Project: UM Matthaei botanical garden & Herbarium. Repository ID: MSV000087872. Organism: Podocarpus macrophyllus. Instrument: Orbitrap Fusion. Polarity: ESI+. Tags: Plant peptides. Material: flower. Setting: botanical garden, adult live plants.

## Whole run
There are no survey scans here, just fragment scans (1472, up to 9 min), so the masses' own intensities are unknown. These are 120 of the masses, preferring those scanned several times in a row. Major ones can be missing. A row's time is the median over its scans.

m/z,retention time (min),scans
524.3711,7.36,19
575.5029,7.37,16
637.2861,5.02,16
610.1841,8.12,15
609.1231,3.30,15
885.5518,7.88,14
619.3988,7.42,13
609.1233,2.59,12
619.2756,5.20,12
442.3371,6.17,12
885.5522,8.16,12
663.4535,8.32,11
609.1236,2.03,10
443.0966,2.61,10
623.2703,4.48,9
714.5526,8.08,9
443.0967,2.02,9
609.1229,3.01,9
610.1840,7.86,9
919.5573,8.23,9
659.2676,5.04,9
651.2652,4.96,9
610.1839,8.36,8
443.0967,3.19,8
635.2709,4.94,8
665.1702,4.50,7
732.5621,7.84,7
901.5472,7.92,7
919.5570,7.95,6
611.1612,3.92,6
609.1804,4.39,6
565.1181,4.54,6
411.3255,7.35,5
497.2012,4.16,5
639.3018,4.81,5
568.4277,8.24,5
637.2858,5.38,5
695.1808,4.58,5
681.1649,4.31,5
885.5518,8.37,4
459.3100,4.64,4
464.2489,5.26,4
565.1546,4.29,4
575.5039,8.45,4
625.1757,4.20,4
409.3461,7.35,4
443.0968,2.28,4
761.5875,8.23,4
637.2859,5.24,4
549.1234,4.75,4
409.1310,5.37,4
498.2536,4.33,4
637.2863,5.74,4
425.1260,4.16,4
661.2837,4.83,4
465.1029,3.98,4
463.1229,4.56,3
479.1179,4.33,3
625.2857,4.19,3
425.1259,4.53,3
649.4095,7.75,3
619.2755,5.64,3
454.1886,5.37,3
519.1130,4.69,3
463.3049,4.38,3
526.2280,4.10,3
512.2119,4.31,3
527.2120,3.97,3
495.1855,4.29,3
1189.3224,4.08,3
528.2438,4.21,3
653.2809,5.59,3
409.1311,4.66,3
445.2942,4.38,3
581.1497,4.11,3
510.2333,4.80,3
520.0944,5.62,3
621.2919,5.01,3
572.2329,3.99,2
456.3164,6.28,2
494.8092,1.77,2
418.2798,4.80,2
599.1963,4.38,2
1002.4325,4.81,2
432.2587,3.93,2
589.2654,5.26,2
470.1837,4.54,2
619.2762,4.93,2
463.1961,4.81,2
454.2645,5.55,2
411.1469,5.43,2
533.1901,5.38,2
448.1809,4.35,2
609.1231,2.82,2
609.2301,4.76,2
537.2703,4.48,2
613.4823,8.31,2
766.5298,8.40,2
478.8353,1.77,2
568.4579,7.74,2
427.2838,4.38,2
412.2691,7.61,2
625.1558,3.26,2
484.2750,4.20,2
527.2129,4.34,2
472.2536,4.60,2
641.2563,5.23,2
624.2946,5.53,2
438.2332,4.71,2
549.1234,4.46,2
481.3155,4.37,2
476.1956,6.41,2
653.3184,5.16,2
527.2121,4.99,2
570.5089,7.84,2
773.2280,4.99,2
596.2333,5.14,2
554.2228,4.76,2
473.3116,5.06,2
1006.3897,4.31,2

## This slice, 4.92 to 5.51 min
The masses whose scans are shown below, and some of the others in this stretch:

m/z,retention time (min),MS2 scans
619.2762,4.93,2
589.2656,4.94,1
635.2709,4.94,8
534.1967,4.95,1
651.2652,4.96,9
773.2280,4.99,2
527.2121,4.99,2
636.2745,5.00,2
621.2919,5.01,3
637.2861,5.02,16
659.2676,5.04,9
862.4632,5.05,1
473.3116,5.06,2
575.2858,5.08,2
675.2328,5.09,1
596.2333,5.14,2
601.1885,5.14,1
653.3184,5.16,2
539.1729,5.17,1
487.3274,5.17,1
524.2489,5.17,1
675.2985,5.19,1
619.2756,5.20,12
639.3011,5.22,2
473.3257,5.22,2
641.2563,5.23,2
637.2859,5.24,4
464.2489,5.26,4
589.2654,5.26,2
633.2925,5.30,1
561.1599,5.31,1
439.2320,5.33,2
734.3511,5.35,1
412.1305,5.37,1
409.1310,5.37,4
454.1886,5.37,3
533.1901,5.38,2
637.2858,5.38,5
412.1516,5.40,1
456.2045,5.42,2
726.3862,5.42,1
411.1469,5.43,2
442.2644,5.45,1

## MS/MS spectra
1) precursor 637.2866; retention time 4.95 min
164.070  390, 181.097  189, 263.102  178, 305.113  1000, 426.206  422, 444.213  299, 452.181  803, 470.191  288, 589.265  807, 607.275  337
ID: Tentative formulas, best first: C33H41N4O9+ 0.29.

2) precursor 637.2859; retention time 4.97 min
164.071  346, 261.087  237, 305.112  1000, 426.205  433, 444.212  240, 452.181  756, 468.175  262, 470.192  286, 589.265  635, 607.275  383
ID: Losses from the precursor: CH2O to 607.275. Tentative formulas, best first: C33H41N4O9+ 0.27.

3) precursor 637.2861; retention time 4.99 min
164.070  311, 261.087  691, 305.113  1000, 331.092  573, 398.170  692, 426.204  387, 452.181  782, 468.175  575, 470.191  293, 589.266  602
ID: Tentative formulas, best first: C33H41N4O9+ 0.30.

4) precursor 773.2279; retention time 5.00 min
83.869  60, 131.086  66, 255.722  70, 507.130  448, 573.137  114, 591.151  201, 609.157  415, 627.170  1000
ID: Ion formula probably C37H41O18+. (p = 0.70).
Fragment ions: 131.086 C10H11+; 507.130 C27H23O10+; 591.151 C31H27O12+; 627.170 C31H31O14+

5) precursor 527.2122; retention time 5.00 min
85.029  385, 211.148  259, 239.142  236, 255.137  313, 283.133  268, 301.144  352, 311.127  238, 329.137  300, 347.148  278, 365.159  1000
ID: Ion C25H35O12+, likely [M+H]+ of C25H34O12; structure open. (p = 0.98).
Fragment ions: 85.029 C4H5O2+; 211.148 C16H19+; 239.142 C17H19O+; 255.137 C17H19O2+; 283.133 C18H19O3+; 301.144 C18H21O4+; 329.137 C19H21O5+; 347.148 C19H23O6+; 365.159 C19H25O7+

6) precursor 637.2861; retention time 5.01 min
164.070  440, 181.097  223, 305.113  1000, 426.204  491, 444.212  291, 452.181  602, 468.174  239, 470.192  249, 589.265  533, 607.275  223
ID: Losses from the precursor: CH2O to 607.275. Tentative formulas, best first: C33H41N4O9+ 0.29.

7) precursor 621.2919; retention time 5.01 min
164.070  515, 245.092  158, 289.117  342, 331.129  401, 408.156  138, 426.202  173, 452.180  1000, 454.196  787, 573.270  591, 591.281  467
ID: Ion formula probably C32H45O12+. A better scan would help confirm this. Much of the strong signal is not assigned to this ion.

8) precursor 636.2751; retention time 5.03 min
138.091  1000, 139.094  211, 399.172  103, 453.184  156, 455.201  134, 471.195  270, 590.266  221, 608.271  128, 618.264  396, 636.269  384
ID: Ion C33H39N4O9+, likely [M+H]+ of C33H38N4O9; structure open. The selected precursor is its M+1 isotope peak. (p = 0.84)

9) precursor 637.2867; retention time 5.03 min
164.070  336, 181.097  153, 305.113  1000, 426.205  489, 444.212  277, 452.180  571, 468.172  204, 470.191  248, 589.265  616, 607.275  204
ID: Ion formula probably C33H41N4O9+. Another ion of the same compound would help confirm this. (p = 0.72).
Fragment ions: 164.070 C9H10NO2+; 181.097 C9H13N2O2+; 305.113 C15H17N2O5+; 444.212 C23H30N3O6+; 452.180 C24H26N3O6+; 470.191 C24H28N3O7+; 589.265 C32H37N4O7+ loss of CH4O2; 607.275 C32H39N4O8+ loss of CH2O

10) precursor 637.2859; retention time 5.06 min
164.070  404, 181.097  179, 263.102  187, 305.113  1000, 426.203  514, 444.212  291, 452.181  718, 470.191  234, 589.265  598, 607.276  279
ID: Ion C33H41N4O9+, likely [M+H]+ of C33H40N4O9; structure open. A better scan would help confirm this. (p = 0.74).
Fragment ions: 164.070 C9H10NO2+; 181.097 C9H13N2O2+; 263.102 C13H15N2O4+; 305.113 C15H17N2O5+; 444.212 C23H30N3O6+; 452.181 C24H26N3O6+; 470.191 C24H28N3O7+; 589.265 C32H37N4O7+ loss of CH4O2; 607.276 C32H39N4O8+ loss of CH2O

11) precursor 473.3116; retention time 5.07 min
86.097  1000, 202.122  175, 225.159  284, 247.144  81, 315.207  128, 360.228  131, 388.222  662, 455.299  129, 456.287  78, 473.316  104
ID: Ion C26H41N4O4+, likely [M+H]+ of C26H40N4O4; structure open. (p = 0.97).
Fragment ions: 86.097 C5H12N+; 202.122 C13H16NO+; 225.159 C12H21N2O2+; 247.144 C14H19N2O2+; 315.207 C19H27N2O2+; 360.228 C20H30N3O3+; 388.222 C21H30N3O4+ loss of C5H11N; 473.316 C26H41N4O4+ precursor

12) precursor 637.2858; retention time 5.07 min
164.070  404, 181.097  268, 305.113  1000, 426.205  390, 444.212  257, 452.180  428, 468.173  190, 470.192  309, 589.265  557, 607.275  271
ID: Ion C33H41N4O9+, likely [M+H]+ of C33H40N4O9; structure open. A better scan would help confirm this. (p = 0.74).
Fragment ions: 164.070 C9H10NO2+; 181.097 C9H13N2O2+; 305.113 C15H17N2O5+; 444.212 C23H30N3O6+; 452.180 C24H26N3O6+; 470.192 C24H28N3O7+; 589.265 C32H37N4O7+ loss of CH4O2; 607.275 C32H39N4O8+ loss of CH2O

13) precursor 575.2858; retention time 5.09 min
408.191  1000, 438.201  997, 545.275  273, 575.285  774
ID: Ion formula probably C32H39N4O6+. (p = 0.63).
Fragment ions: 408.191 C23H26N3O4+; 438.201 C24H28N3O5+; 545.275 C31H37N4O5+ loss of CH2O; 575.285 C32H39N4O6+ precursor

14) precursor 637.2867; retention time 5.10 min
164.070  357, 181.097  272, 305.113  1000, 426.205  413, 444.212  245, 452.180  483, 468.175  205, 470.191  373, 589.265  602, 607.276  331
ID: Ion C33H41N4O9+, likely [M+H]+ of C33H40N4O9; structure open. (p = 0.78). Class: Tetrapyrroles and derivatives. A better scan would help confirm this.
Fragment ions: 164.070 C9H10NO2+; 181.097 C9H13N2O2+; 305.113 C15H17N2O5+; 444.212 C23H30N3O6+; 452.180 C24H26N3O6+; 470.191 C24H28N3O7+; 589.265 C32H37N4O7+ loss of CH4O2; 607.276 C32H39N4O8+ loss of CH2O

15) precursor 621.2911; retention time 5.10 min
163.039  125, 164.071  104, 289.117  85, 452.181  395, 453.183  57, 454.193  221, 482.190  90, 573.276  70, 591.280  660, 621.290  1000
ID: The ion is C32H45O12+. A better scan would help confirm this.

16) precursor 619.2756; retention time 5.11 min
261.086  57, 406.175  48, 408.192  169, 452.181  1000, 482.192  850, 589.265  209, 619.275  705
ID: Ion C33H39N4O8+, likely [M+H]+ of C33H38N4O8; structure open. (p = 0.75).
Fragment ions: 261.086 C13H13N2O4+; 406.175 C23H24N3O4+; 408.192 C23H26N3O4+; 452.181 C24H26N3O6+; 482.192 C25H28N3O7+; 589.265 C32H37N4O7+ loss of CH2O; 619.275 C33H39N4O8+ precursor

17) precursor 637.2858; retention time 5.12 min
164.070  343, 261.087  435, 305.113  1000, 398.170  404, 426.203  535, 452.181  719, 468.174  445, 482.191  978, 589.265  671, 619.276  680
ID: Ion C33H41N4O9+, likely [M+H]+ of C33H40N4O9; structure open. A better scan would help confirm this. (p = 0.72).
Fragment ions: 164.070 C9H10NO2+; 261.087 C13H13N2O4+; 305.113 C15H17N2O5+; 398.170 C21H24N3O5+; 426.203 C23H28N3O5+; 452.181 C24H26N3O6+; 482.191 C25H28N3O7+; 589.265 C32H37N4O7+ loss of CH4O2; 619.276 C33H39N4O8+ loss of H2O

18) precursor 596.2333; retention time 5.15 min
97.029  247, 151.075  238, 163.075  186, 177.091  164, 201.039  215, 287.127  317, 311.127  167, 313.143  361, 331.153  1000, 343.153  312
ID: Ion C28H38NO13+, likely [M+NH4]+ of C28H34O13; structure open. (p = 0.95). Class: 2-arylbenzofuran flavonoids.
Fragment ions: 97.029 C5H5O2+; 151.075 C9H11O2+; 163.075 C10H11O2+; 177.091 C11H13O2+; 201.039 C8H9O6+; 287.127 C17H19O4+; 311.127 C19H19O4+; 313.143 C19H21O4+; 331.153 C19H23O5+; 343.153 C20H23O5+

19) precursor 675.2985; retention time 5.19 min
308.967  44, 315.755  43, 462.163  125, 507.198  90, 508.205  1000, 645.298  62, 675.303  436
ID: Ion formula probably C33H48NaO13+. Another ion of the same compound would help confirm this. (p = 0.73)

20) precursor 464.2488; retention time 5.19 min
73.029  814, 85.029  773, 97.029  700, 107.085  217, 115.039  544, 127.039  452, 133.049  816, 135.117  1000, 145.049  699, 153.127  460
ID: Ion C21H38NO10+, likely [M+NH4]+ of C21H34O10; structure open. (p = 0.96).
Ranked candidates for C21H34O10 [M+NH4]+: CC1(C)C2CC=C(COC3OC(COC4OCC(O)(CO)C4O)C(O)C(O)C3O)C1C2: 7%; CC1(C)C2CC=C(COC3OC(COC4OC(CO)C(O)C4O)C(O)C(O)C3O)C1C2: 6%; CC1(C)C2C=C(COC3OC(COC4OCC(O)(CO)C4O)C(O)C(O)C3O)CC1C2: 6%; CC1(C)C2CC=C(COC3OC(COC4OCC(O)C(O)C4O)C(O)C(O)C3O)C1C2: 5%; other: 76%
Fragment ions: 73.029 C3H5O2+; 85.029 C4H5O2+; 97.029 C5H5O2+; 107.085 C8H11+; 115.039 C5H7O3+; 127.039 C6H7O3+; 133.049 C5H9O4+; 135.117 C10H15+; 145.049 C6H9O4+; 153.127 C10H17O+

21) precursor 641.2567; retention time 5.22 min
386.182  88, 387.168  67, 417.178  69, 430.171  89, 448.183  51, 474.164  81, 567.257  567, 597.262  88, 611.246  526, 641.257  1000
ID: Elutes with scan 16, and the two masses fit one molecule, C33H38N4O8, as [M+H]+ there and [M+Na]+ here. From this scan alone: Ion formula probably C32H42NaO12+. A better scan would help confirm this. (p = 0.73).
Fragment ions: 567.257 C30H40NaO9+ loss of C2H2O3; 611.246 C31H40NaO11+ loss of CH2O; 641.257 C32H42NaO12+ precursor

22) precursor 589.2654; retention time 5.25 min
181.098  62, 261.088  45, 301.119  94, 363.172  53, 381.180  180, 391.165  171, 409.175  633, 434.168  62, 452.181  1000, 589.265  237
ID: Ion C32H37N4O7+, likely [M+H]+ of C32H36N4O7; structure open. (p = 0.76).
Fragment ions: 181.098 C9H13N2O2+; 261.088 C13H13N2O4+; 301.119 C16H17N2O4+; 381.180 C22H25N2O4+; 391.165 C23H23N2O4+; 409.175 C23H25N2O5+; 452.181 C24H26N3O6+; 589.265 C32H37N4O7+ precursor

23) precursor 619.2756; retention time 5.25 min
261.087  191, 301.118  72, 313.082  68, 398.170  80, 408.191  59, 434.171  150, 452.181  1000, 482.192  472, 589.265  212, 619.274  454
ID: Ion C33H39N4O8+, likely [M+H]+ of C33H38N4O8; structure open. (p = 0.72).
Fragment ions: 261.087 C13H13N2O4+; 301.118 C16H17N2O4+; 313.082 C16H13N2O5+; 398.170 C21H24N3O5+; 408.191 C23H26N3O4+; 434.171 C24H24N3O5+; 452.181 C24H26N3O6+; 482.192 C25H28N3O7+; 589.265 C32H37N4O7+ loss of CH2O; 619.274 C33H39N4O8+ precursor

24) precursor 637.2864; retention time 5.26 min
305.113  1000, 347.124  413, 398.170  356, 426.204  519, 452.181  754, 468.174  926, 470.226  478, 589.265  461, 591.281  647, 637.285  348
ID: Ion C33H41N4O9+, likely [M+H]+ of C33H40N4O9; structure open. (p = 0.81). Class: Tetrapyrroles and derivatives. A better scan would help confirm this.
Fragment ions: 305.113 C15H17N2O5+; 347.124 C17H19N2O6+; 398.170 C21H24N3O5+; 452.181 C24H26N3O6+; 470.226 C22H34N2O9+•; 589.265 C32H37N4O7+ loss of CH4O2; 591.281 C32H39N4O7+ loss of CH2O2; 637.285 C33H41N4O9+ precursor

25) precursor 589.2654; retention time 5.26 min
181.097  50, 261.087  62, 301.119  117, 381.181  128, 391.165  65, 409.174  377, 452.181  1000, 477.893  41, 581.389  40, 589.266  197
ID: Ion C32H37N4O7+, likely [M+H]+ of C32H36N4O7; structure open. (p = 0.75).
Fragment ions: 181.097 C9H13N2O2+; 261.087 C13H13N2O4+; 301.119 C16H17N2O4+; 381.181 C22H25N2O4+; 391.165 C23H23N2O4+; 452.181 C24H26N3O6+; 589.266 C32H37N4O7+ precursor

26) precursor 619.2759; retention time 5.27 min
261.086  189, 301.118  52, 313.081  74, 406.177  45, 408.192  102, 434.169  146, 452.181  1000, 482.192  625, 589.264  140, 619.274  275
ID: Appears at about the same time as scan 24, and together they fit one molecule, C33H40N4O9, as [M+H]+ there and [M+H-H2O]+ here. So this ion is probably C33H39N4O8+.
Fragment ions: 261.086 C13H13N2O4+; 301.118 C16H17N2O4+; 313.081 C16H13N2O5+; 406.177 C23H24N3O4+; 408.192 C23H26N3O4+; 434.169 C21H26N2O8+•; 452.181 C24H26N3O6+; 482.192 C25H28N3O7+; 589.264 C32H37N4O7+ loss of CH2O; 619.274 C33H39N4O8+ precursor

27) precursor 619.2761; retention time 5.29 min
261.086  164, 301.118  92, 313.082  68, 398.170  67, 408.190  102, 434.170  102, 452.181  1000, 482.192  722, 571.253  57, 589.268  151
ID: Elutes with scan 24, and together they fit one molecule, C33H40N4O9, as [M+H]+ there and [M+H-H2O]+ here. That would make the ion C33H39N4O8+.
Fragment ions: 261.086 C13H13N2O4+; 301.118 C16H17N2O4+; 313.082 C16H13N2O5+; 398.170 C21H24N3O5+; 408.190 C23H26N3O4+; 434.170 C24H24N3O5+; 452.181 C24H26N3O6+; 482.192 C25H28N3O7+

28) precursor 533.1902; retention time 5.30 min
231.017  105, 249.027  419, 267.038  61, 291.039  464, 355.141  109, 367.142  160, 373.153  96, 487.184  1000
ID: Losses from the precursor: CH2O2 to 487.184.

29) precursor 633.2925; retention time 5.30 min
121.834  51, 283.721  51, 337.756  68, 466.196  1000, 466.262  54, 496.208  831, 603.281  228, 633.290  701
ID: Ion formula probably C33H45O12+. A better scan would help confirm this. (p = 0.62).
Fragment ions: 496.208 C28H32O8+•; 603.281 C32H43O11+ loss of CH2O; 633.290 C33H45O12+ precursor

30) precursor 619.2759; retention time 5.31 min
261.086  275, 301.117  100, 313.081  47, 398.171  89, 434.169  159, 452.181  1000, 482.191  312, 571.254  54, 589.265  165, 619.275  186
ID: Comes out with scan 24, and the two masses fit one molecule, C33H40N4O9, as [M+H]+ there and [M+H-H2O]+ here. So this ion is probably C33H39N4O8+.
Fragment ions: 261.086 C13H13N2O4+; 313.081 C16H13N2O5+; 398.171 C21H24N3O5+; 434.169 C21H26N2O8+•; 452.181 C24H26N3O6+; 482.191 C25H28N3O7+; 571.254 C32H35N4O6+ loss of CH4O2; 589.265 C32H37N4O7+ loss of CH2O; 619.275 C33H39N4O8+ precursor

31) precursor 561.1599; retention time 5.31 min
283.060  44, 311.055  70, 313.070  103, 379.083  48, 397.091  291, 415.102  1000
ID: Ion C27H29O13+, likely [M+H]+ of C27H28O13; structure open. (p = 0.95).
Fragment ions: 283.060 C16H11O5+; 311.055 C17H11O6+; 313.070 C17H13O6+; 397.091 C21H17O8+; 415.102 C21H19O9+

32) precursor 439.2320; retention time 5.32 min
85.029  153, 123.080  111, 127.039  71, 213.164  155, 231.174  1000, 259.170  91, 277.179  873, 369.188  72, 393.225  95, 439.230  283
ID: Ion C23H35O8+, likely [M+H]+ of C23H34O8; structure open. (p = 0.87).
Ranked candidates for C23H34O8 [M+H]+: CC1(C(=O)OC2OC(CO)C(O)C(O)C2O)CCCC2(C)C3CCC(=O)C=C3CCC12 (in silico): 12%; other: 88%
Fragment ions: 85.029 C4H5O2+; 123.080 C8H11O+; 127.039 C6H7O3+; 213.164 C16H21+; 231.174 C16H23O+; 277.179 C17H25O3+; 439.230 C23H35O8+ precursor

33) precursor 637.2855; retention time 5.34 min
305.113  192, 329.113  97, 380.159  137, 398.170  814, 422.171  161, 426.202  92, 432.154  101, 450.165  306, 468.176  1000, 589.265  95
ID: Ion C33H41N4O9+, likely [M+H]+ of C33H40N4O9; structure open. A better scan would help confirm this. (p = 0.79).
Fragment ions: 305.113 C15H17N2O5+; 329.113 C17H17N2O5+; 398.170 C21H24N3O5+; 422.171 C23H24N3O5+; 426.202 C23H28N3O5+; 432.154 C24H22N3O5+; 450.165 C24H24N3O6+; 468.176 C24H26N3O7+; 589.265 C32H37N4O7+ loss of CH4O2

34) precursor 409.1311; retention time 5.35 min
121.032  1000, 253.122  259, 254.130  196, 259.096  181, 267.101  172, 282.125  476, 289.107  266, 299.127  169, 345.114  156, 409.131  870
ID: Ion C20H25O7S+, likely [M+H]+ of C20H24O7S; structure open. (p = 0.82). Class: Naphthopyrans.
Ranked candidates for C20H24O7S [M+H]+: SR-Podolactone D, C[S+]([O-])CC(C)(O)C1OC(=O)C=C2C3(C)CC=CC4(C)C(=O)OC(C43)C3OC231: 20%; other: 80%
Fragment ions: 121.032 C4H9O2S+; 253.122 C17H17O2+; 254.130 C17H18O2+•; 259.096 C15H15O4+; 267.101 C17H15O3+; 282.125 C18H18O3+•; 289.107 C16H17O5+; 299.127 C18H19O4+; 409.131 C20H25O7S+ precursor

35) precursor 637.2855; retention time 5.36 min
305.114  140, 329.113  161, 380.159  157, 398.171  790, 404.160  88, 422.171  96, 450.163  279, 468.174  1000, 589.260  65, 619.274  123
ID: Ion C33H41N4O9+, likely [M+H]+ of C33H40N4O9; structure open. (p = 0.80). Class: Tetrapyrroles and derivatives. A better scan would help confirm this.
Fragment ions: 305.114 C15H17N2O5+; 329.113 C17H17N2O5+; 398.171 C21H24N3O5+; 404.160 C23H22N3O4+; 422.171 C23H24N3O5+; 450.163 C21H26N2O9+•; 619.274 C33H39N4O8+ loss of H2O

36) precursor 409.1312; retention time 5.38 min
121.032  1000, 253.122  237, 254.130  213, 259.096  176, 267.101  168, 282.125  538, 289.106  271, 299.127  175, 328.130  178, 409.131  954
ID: The ion is C20H25O7S+. (p = 0.92). Class: Naphthopyrans.
Fragment ions: 121.032 C4H9O2S+; 253.122 C17H17O2+; 254.130 C17H18O2+•; 259.096 C15H15O4+; 267.101 C17H15O3+; 282.125 C18H18O3+•; 289.106 C16H17O5+; 299.127 C18H19O4+; 328.130 C19H20O5+•; 409.131 C20H25O7S+ precursor

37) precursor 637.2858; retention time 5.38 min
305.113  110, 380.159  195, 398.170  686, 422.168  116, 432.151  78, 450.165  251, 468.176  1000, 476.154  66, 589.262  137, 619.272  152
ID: Ion C33H41N4O9+, likely [M+H]+ of C33H40N4O9; structure open. A better scan would help confirm this. (p = 0.80).
Fragment ions: 305.113 C15H17N2O5+; 380.159 C21H22N3O4+; 398.170 C21H24N3O5+; 422.168 C20H26N2O8+•; 450.165 C24H24N3O6+; 468.176 C24H26N3O7+

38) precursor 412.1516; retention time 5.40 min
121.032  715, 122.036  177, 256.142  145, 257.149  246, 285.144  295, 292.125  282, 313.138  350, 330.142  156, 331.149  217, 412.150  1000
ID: Ion formula probably C20H27O7S+. The selected precursor is its M+1 isotope peak.

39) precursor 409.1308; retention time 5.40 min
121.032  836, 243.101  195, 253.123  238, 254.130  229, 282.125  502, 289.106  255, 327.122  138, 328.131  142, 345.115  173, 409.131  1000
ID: Ion C20H25O7S+, likely [M+H]+ of C20H24O7S; structure open. (p = 0.82). Class: Naphthopyrans.
Ranked candidates for C20H24O7S [M+H]+: SR-Podolactone D, C[S+]([O-])CC(C)(O)C1OC(=O)C=C2C3(C)CC=CC4(C)C(=O)OC(C43)C3OC231: 19%; other: 81%
Fragment ions: 121.032 C4H9O2S+; 243.101 C15H15O3+; 253.123 C17H17O2+; 254.130 C17H18O2+•; 282.125 C18H18O3+•; 289.106 C16H17O5+; 327.122 C19H19O5+; 328.131 C19H20O5+•; 345.115 C19H21O4S+ loss of CH2O2 + H2O; 409.131 C20H25O7S+ precursor

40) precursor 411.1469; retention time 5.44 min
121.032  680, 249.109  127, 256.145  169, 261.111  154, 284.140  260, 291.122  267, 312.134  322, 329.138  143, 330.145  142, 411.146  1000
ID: Ion C20H27O7S+, likely [M+H]+ of C20H26O7S; structure open. (p = 0.78).
Ranked candidates for C20H26O7S [M+H]+: C[S+]([O-])CC(C)(O)C1OC(=O)C=C2C3(C)CCCC4(C)C(=O)OC(C43)C3OC231: 47%; other: 53%
Fragment ions: 121.032 C4H9O2S+; 256.145 C17H20O2+•; 261.111 C15H17O4+; 284.140 C18H20O3+•; 291.122 C16H19O5+; 329.138 C19H21O5+; 330.145 C19H22O5+•; 411.146 C20H27O7S+ precursor

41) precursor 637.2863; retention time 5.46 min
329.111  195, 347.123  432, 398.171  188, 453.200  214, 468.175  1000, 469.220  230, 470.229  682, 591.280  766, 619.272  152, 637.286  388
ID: Ion C33H41N4O9+, likely [M+H]+ of C33H40N4O9; structure open. (p = 0.86). Class: Tetrapyrroles and derivatives.
Fragment ions: 329.111 C14H19NO8+•; 347.123 C17H19N2O6+; 398.171 C21H24N3O5+; 453.200 C22H31NO9+•; 468.175 C24H26N3O7+; 469.220 C25H31N3O6+•; 470.229 C25H32N3O6+; 591.280 C32H39N4O7+ loss of CH2O2; 637.286 C33H41N4O9+ precursor

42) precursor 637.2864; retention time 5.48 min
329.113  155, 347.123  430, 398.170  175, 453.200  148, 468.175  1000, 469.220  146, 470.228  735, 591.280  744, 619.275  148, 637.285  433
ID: Ion C33H41N4O9+, likely [M+H]+ of C33H40N4O9; structure open. (p = 0.86). Class: Tetrapyrroles and derivatives.
Fragment ions: 329.113 C17H17N2O5+; 347.123 C17H19N2O6+; 398.170 C21H24N3O5+; 453.200 C22H31NO9+•; 468.175 C24H26N3O7+; 469.220 C25H31N3O6+•; 470.228 C25H32N3O6+; 591.280 C32H39N4O7+ loss of CH2O2; 619.275 C33H39N4O8+ loss of H2O; 637.285 C33H41N4O9+ precursor

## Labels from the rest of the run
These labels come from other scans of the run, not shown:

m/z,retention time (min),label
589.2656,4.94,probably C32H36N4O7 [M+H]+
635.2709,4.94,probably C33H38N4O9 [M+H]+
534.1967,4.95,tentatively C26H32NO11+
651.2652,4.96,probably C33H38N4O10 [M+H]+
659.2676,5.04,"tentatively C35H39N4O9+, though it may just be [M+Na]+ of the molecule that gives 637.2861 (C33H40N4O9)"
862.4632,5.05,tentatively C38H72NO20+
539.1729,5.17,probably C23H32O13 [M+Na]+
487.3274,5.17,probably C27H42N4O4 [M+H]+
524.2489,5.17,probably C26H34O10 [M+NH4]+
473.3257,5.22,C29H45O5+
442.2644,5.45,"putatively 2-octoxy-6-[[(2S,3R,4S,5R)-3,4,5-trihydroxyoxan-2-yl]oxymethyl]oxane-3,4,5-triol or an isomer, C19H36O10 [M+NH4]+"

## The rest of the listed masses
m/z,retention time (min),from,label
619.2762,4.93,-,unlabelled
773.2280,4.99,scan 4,tentatively C37H41O18+
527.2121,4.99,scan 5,probably C25H34O12 [M+H]+
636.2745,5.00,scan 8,perhaps an isotope peak of C33H39N4O9+
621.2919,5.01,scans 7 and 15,tentatively C32H45O12+ (the spectrum may be mixed)
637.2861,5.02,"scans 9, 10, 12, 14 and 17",probably C33H40N4O9 [M+H]+
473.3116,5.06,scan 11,probably C26H40N4O4 [M+H]+
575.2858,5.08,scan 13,tentatively C32H39N4O6+
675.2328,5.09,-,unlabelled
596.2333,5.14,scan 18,probably C28H34O13 [M+NH4]+
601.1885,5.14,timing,probably [M+Na]+ of the molecule that gives 596.2333 (C28H34O13)
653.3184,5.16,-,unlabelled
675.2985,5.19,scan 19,tentatively C33H48NaO13+
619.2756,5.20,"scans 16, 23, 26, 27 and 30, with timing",probably [M+H-H2O]+ of the molecule that gives 637.2859 (C33H40N4O9)
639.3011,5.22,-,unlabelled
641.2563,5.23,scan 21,tentatively C32H42NaO12+
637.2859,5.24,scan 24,probably C33H40N4O9 [M+H]+
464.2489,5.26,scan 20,probably C21H34O10 [M+NH4]+
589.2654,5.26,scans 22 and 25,probably C32H36N4O7 [M+H]+
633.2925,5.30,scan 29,tentatively C33H45O12+
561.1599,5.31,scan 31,probably C27H28O13 [M+H]+
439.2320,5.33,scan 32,probably C23H34O8 [M+H]+
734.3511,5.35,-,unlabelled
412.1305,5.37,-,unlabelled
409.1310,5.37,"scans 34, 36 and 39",probably C20H24O7S [M+H]+
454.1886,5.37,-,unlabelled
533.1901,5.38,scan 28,unlabelled
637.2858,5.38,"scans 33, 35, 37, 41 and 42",probably C33H40N4O9 [M+H]+
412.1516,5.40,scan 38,perhaps an isotope peak of C20H27O7S+
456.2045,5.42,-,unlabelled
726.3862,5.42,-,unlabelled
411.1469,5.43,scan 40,probably C20H26O7S [M+H]+

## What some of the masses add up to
- At 5.14 min, 2 masses probably come from one molecule, C28H34O13: 596.2333 [M+NH4]+ and 601.1885 [M+Na]+.
- At 5.24 min, 2 masses probably come from one molecule, C33H40N4O9: 637.2859 [M+H]+ and 619.2756 [M+H-H2O]+.